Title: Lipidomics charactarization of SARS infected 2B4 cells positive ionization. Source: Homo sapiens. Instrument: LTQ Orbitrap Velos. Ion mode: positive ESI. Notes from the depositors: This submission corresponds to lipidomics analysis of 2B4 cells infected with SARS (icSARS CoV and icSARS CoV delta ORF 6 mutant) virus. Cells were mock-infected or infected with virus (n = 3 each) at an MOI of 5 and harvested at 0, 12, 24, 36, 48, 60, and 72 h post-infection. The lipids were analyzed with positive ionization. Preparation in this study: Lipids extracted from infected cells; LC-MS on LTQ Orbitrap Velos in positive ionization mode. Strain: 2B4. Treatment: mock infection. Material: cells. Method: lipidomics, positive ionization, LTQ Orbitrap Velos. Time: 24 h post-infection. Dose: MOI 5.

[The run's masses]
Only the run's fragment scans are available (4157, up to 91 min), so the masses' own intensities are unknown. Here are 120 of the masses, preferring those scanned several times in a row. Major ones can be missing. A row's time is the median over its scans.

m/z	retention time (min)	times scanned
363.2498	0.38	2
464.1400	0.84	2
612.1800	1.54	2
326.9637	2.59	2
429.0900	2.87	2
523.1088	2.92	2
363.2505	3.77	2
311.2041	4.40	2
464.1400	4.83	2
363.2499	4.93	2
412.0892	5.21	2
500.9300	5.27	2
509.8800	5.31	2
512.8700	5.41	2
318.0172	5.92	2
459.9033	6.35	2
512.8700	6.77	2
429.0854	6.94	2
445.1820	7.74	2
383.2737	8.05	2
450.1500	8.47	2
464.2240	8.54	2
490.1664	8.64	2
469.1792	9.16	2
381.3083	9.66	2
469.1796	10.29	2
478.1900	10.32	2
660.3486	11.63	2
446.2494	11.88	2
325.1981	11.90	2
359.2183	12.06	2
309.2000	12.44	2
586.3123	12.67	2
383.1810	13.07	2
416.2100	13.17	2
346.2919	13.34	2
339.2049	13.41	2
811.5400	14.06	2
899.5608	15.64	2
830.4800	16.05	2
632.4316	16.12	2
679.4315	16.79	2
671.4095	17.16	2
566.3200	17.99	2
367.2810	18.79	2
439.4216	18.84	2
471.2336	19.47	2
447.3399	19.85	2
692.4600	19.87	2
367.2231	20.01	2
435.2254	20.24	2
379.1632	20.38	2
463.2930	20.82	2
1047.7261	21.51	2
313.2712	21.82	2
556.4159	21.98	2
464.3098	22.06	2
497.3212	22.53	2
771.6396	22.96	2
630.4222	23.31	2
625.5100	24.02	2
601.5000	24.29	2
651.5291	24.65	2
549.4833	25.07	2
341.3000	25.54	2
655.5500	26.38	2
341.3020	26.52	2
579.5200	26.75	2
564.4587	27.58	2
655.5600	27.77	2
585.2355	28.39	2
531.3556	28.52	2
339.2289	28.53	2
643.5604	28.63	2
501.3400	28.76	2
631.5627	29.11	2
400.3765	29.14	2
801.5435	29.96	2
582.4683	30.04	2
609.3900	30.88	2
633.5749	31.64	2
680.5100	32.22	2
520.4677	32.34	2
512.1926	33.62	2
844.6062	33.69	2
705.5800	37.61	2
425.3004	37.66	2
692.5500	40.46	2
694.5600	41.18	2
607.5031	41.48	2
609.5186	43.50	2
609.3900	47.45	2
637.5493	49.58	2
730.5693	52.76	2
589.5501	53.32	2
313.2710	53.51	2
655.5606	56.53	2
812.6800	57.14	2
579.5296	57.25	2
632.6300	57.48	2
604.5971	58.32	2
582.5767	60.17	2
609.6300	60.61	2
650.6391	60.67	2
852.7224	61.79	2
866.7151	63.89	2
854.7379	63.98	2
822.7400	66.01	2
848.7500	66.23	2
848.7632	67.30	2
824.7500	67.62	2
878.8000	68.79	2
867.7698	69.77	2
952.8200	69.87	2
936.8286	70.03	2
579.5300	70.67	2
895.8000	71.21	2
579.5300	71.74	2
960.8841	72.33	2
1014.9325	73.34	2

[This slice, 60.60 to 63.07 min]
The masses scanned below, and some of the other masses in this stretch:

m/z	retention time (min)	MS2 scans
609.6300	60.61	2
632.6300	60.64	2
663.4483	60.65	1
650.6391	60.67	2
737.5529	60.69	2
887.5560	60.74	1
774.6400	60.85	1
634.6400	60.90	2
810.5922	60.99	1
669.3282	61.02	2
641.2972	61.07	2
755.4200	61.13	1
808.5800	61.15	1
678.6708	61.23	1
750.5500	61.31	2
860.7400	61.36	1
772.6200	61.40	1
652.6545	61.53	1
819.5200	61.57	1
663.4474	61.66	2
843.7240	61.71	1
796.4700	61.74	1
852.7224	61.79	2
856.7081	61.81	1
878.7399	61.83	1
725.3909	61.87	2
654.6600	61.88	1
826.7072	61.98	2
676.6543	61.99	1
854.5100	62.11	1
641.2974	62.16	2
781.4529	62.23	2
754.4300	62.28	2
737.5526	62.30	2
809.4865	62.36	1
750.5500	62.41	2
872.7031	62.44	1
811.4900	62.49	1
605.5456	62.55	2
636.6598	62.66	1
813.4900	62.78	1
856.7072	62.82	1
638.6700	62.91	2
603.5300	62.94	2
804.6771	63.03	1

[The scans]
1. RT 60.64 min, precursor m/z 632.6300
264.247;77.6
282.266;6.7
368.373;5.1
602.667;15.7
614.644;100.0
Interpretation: Ion formula C42H82NO2+; adduct and structure open. A better scan would help confirm this. Some main peaks are unassigned, so the spectrum may be mixed.

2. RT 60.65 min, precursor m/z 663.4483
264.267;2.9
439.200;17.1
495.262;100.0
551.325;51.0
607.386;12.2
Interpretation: Likely Tris(2,4-di-tert-butylphenyl)phosphate, CC(C)(C)c1ccc(OP(=O)(Oc2ccc(C(C)(C)C)cc2C(C)(C)C)Oc2ccc(C(C)(C)C)cc2C(C)(C)C)c(C(C)(C)C)c1 or a close isomer (C42H63O4P, [M+H]+). (p = 0.75). Likely class: Organic phosphoric acids and derivatives.
Ranked candidates for C42H63O4P [M+H]+: Tris(2,4-di-tert-butylphenyl)phosphate, CC(C)(C)c1ccc(OP(=O)(Oc2ccc(C(C)(C)C)cc2C(C)(C)C)Oc2ccc(C(C)(C)C)cc2C(C)(C)C)c(C(C)(C)C)c1, p=0.40 | tris(3,5-ditert-butylphenyl) phosphate, CC(C)(C)c1cc(OP(=O)(Oc2cc(C(C)(C)C)cc(C(C)(C)C)c2)Oc2cc(C(C)(C)C)cc(C(C)(C)C)c2)cc(C(C)(C)C)c1, p=0.04 | none of these, p=0.56
Fragment ions: 439.200 C26H32O4P+ | 495.262 C30H40O4P+ | 551.325 C34H48O4P+ | 607.386 C38H56O4P+ loss of C4H8

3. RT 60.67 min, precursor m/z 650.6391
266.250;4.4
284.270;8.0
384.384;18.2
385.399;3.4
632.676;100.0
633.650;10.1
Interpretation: Ion formula probably C42H84NO3+.

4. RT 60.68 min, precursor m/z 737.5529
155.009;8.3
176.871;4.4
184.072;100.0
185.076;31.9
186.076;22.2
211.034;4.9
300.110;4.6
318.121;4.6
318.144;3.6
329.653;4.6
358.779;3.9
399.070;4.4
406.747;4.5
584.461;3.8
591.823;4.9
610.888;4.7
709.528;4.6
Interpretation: Probably SM 37:5;O2, C42H77N2O6P, as [M+H]+. (p = 0.75).
Fragment ions: 155.009 C3H8O5P+ | 184.072 C5H15NO4P+

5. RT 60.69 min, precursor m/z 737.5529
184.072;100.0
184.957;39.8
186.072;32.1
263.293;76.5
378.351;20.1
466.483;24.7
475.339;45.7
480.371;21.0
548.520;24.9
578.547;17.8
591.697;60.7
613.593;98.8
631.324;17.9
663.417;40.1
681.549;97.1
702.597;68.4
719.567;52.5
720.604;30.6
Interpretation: A weak lead: SM 37:5;O2, C42H77N2O6P, [M+H]+.

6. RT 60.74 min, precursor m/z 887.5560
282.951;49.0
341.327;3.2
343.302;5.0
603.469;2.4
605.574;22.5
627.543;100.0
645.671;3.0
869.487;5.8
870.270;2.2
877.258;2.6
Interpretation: A weak lead: PI 38:4, C47H83O13P, [M+H]+. A better scan would help confirm this. (p = 0.67)

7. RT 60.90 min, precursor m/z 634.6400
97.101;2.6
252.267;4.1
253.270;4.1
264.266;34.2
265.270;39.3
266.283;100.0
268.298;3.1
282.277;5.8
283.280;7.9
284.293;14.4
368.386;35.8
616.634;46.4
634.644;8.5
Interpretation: Reads as inorganic or metal-containing ion. A better scan would help confirm this. (p = 0.78)

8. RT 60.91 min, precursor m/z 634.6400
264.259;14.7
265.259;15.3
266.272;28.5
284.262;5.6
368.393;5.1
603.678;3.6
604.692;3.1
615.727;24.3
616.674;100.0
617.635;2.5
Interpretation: Reads as inorganic or metal-containing ion. (p = 0.80)

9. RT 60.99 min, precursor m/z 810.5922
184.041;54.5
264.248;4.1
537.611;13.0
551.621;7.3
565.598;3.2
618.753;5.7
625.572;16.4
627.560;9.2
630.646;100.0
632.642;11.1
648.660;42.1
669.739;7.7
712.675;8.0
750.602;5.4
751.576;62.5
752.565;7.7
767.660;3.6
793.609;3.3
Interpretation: Ion formula probably C46H85NO8P+. A better scan would help confirm this. Some main peaks are unassigned, so the spectrum may be mixed.

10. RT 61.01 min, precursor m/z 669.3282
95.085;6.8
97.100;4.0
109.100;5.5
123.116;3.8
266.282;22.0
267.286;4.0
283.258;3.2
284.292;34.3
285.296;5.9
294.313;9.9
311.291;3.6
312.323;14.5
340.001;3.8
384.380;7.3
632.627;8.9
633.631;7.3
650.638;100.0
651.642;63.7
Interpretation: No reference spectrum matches. No confident formula. By mass alone: 109.100 C8H13+, 95.085 C7H11+.

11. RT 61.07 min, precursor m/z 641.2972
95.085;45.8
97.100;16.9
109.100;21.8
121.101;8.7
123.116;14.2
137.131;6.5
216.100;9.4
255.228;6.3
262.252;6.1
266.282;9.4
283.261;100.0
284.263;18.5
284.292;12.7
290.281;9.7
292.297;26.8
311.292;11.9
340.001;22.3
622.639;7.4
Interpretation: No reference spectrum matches. No confident formula. By mass alone: 137.131 C10H17+, 123.116 C9H15+, 121.101 C9H13+, 109.100 C8H13+, 97.100 C7H13+, 95.085 C7H11+.

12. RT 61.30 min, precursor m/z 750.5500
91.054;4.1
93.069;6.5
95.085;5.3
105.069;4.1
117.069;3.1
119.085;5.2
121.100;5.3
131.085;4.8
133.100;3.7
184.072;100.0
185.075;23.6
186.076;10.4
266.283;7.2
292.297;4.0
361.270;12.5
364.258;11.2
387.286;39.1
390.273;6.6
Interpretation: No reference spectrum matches. No confident formula. By mass alone: 121.100 C9H13+, 119.085 C9H11+, 95.085 C7H11+, 93.069 C7H9+.

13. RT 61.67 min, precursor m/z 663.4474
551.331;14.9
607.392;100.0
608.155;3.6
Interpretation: Ion formula probably C42H64O4P+.

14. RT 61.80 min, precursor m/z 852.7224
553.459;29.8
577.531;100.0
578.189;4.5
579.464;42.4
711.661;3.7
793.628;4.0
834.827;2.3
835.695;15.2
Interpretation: Ion formula C51H98NO8+; adduct and structure open. A better scan would help confirm this.

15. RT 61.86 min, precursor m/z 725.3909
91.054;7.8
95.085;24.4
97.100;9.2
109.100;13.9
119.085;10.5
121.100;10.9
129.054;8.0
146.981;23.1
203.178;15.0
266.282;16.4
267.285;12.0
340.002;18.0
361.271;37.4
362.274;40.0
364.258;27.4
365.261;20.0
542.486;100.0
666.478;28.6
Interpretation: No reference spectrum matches. No confident formula. By mass alone: 129.054 C6H9O3+, 121.100 C9H13+, 119.085 C9H11+, 109.100 C8H13+, 97.100 C7H13+, 95.085 C7H11+, 91.054 C7H7+.

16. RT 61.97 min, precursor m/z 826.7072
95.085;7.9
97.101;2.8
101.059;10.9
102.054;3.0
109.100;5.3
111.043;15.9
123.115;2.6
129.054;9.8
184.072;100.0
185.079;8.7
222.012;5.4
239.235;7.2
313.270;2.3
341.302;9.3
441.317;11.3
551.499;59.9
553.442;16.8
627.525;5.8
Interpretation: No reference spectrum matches. No confident formula. By mass alone: 129.054 C6H9O3+, 111.043 C6H7O2+, 109.100 C8H13+, 101.059 C5H9O2+, 95.085 C7H11+.

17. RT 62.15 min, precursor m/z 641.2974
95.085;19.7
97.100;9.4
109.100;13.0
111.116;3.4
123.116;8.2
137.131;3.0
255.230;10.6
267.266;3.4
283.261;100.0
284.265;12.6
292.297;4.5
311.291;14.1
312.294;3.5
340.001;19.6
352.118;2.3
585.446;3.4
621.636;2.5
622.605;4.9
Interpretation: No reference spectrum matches. No confident formula. By mass alone: 123.116 C9H15+, 109.100 C8H13+, 97.100 C7H13+, 95.085 C7H11+.

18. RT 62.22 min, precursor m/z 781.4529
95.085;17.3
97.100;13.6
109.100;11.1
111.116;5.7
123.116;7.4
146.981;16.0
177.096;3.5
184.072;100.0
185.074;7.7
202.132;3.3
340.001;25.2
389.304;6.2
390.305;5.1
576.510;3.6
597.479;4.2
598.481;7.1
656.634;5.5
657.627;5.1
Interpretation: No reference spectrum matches. No confident formula. By mass alone: 123.116 C9H15+, 111.116 C8H15+, 109.100 C8H13+, 97.100 C7H13+, 95.085 C7H11+.

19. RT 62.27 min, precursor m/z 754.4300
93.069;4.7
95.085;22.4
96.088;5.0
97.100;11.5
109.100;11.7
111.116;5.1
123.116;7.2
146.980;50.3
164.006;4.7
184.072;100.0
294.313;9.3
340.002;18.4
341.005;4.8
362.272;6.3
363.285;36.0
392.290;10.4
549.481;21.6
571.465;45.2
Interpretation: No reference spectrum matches. No confident formula. By mass alone: 123.116 C9H15+, 111.116 C8H15+, 109.100 C8H13+, 97.100 C7H13+, 95.085 C7H11+.

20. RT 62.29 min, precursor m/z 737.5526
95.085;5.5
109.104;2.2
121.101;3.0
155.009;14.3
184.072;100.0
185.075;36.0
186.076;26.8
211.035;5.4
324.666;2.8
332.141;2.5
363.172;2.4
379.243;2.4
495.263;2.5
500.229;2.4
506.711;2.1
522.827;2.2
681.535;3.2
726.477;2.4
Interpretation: Probably SM 37:5;O2, C42H77N2O6P, as [M+H]+. (p = 0.77).
Fragment ions: 95.085 C7H11+ | 155.009 C3H8O5P+ | 184.072 C5H15NO4P+ | 211.035 C6H12O6P+

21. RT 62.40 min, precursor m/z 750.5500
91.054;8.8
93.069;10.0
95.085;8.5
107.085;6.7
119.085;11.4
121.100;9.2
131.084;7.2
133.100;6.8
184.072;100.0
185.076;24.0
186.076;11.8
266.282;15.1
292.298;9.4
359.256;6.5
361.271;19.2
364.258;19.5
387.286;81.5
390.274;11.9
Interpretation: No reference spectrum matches. No confident formula. By mass alone: 133.100 C10H13+, 131.084 C10H11+, 121.100 C9H13+, 119.085 C9H11+, 107.085 C8H11+, 95.085 C7H11+, 93.069 C7H9+, 91.054 C7H7+.

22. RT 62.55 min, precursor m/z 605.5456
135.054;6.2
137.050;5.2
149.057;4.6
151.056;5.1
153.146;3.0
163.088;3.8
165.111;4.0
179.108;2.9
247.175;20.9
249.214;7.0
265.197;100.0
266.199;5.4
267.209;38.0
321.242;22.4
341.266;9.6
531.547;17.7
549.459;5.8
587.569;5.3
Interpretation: Ion formula C39H73O4+; adduct and structure open. A better scan would help confirm this.

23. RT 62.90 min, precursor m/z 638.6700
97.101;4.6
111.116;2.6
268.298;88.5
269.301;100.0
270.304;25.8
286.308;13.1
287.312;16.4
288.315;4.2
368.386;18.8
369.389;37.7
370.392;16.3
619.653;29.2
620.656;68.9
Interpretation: Reads as inorganic or metal-containing ion. A better scan would help confirm this. (p = 0.78)

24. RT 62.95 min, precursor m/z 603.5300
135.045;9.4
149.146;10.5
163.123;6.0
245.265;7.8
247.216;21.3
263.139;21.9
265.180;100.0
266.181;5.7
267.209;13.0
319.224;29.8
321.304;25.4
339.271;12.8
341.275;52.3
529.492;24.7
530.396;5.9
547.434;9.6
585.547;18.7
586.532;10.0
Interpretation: Ion formula C39H71O4+; adduct and structure open. A better scan would help confirm this.

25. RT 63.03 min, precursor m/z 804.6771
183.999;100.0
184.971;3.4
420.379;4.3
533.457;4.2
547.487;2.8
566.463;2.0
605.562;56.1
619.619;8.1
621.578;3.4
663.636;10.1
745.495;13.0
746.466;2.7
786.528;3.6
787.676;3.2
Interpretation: Ion formula probably C46H95NO7P+. (p = 0.59).
Fragment ions: 183.999 C3H7NO6P+ | 420.379 C27H50NO2+

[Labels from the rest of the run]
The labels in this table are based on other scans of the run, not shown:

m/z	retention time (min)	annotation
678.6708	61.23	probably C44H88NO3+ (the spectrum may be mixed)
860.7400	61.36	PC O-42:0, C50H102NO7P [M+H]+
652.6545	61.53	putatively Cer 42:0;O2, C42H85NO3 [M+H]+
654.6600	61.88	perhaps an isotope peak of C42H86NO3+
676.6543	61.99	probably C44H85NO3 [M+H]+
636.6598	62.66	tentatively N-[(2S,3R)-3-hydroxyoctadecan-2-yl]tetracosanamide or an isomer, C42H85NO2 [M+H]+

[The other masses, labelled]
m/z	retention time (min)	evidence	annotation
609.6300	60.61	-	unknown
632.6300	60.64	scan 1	probably C42H82NO2+ (the spectrum may be mixed)
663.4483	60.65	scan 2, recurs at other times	likely Tris(2,4-di-tert-butylphenyl)phosphate or an isomer, C42H63O4P [M+H]+, usually a lab contaminant (perhaps background, or a peak's tail)
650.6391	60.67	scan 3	tentatively C42H84NO3+
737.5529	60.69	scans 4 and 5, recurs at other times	likely SM 37:5;O2, C42H77N2O6P [M+H]+ (perhaps background, or a peak's tail)
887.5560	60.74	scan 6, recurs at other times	tentatively PI 38:4, C47H83O13P [M+H]+ (perhaps background, or a peak's tail)
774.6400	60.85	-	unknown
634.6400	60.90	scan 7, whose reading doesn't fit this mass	unknown
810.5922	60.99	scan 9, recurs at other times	tentatively C46H85NO8P+ (the spectrum may be mixed) (perhaps background, or a peak's tail)
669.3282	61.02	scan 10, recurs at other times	unknown (perhaps background, or a peak's tail)
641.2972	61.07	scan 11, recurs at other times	unknown (perhaps background, or a peak's tail)
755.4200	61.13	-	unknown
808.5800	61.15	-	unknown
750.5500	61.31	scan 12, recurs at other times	unknown (perhaps background, or a peak's tail)
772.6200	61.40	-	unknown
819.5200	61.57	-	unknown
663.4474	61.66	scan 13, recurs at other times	tentatively C42H64O4P+ (perhaps background, or a peak's tail)
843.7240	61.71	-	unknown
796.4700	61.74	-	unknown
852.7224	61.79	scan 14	probably C51H98NO8+
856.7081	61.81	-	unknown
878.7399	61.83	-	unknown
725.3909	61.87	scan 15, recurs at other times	unknown (perhaps background, or a peak's tail)
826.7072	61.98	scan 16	unknown
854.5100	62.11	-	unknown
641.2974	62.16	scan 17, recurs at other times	unknown (perhaps background, or a peak's tail)
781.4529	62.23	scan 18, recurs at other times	unknown (perhaps background, or a peak's tail)
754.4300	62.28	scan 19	unknown
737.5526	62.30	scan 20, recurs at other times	likely SM 37:5;O2, C42H77N2O6P [M+H]+ (perhaps background, or a peak's tail)
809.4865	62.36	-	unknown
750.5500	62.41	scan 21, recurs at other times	unknown (perhaps background, or a peak's tail)
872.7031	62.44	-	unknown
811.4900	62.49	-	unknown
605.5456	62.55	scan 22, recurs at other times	probably C39H73O4+ (perhaps background, or a peak's tail)
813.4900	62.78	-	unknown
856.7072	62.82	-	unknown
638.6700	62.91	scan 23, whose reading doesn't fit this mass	unknown
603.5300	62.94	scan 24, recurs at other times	probably C39H71O4+ (perhaps background, or a peak's tail)
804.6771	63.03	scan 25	tentatively C46H95NO7P+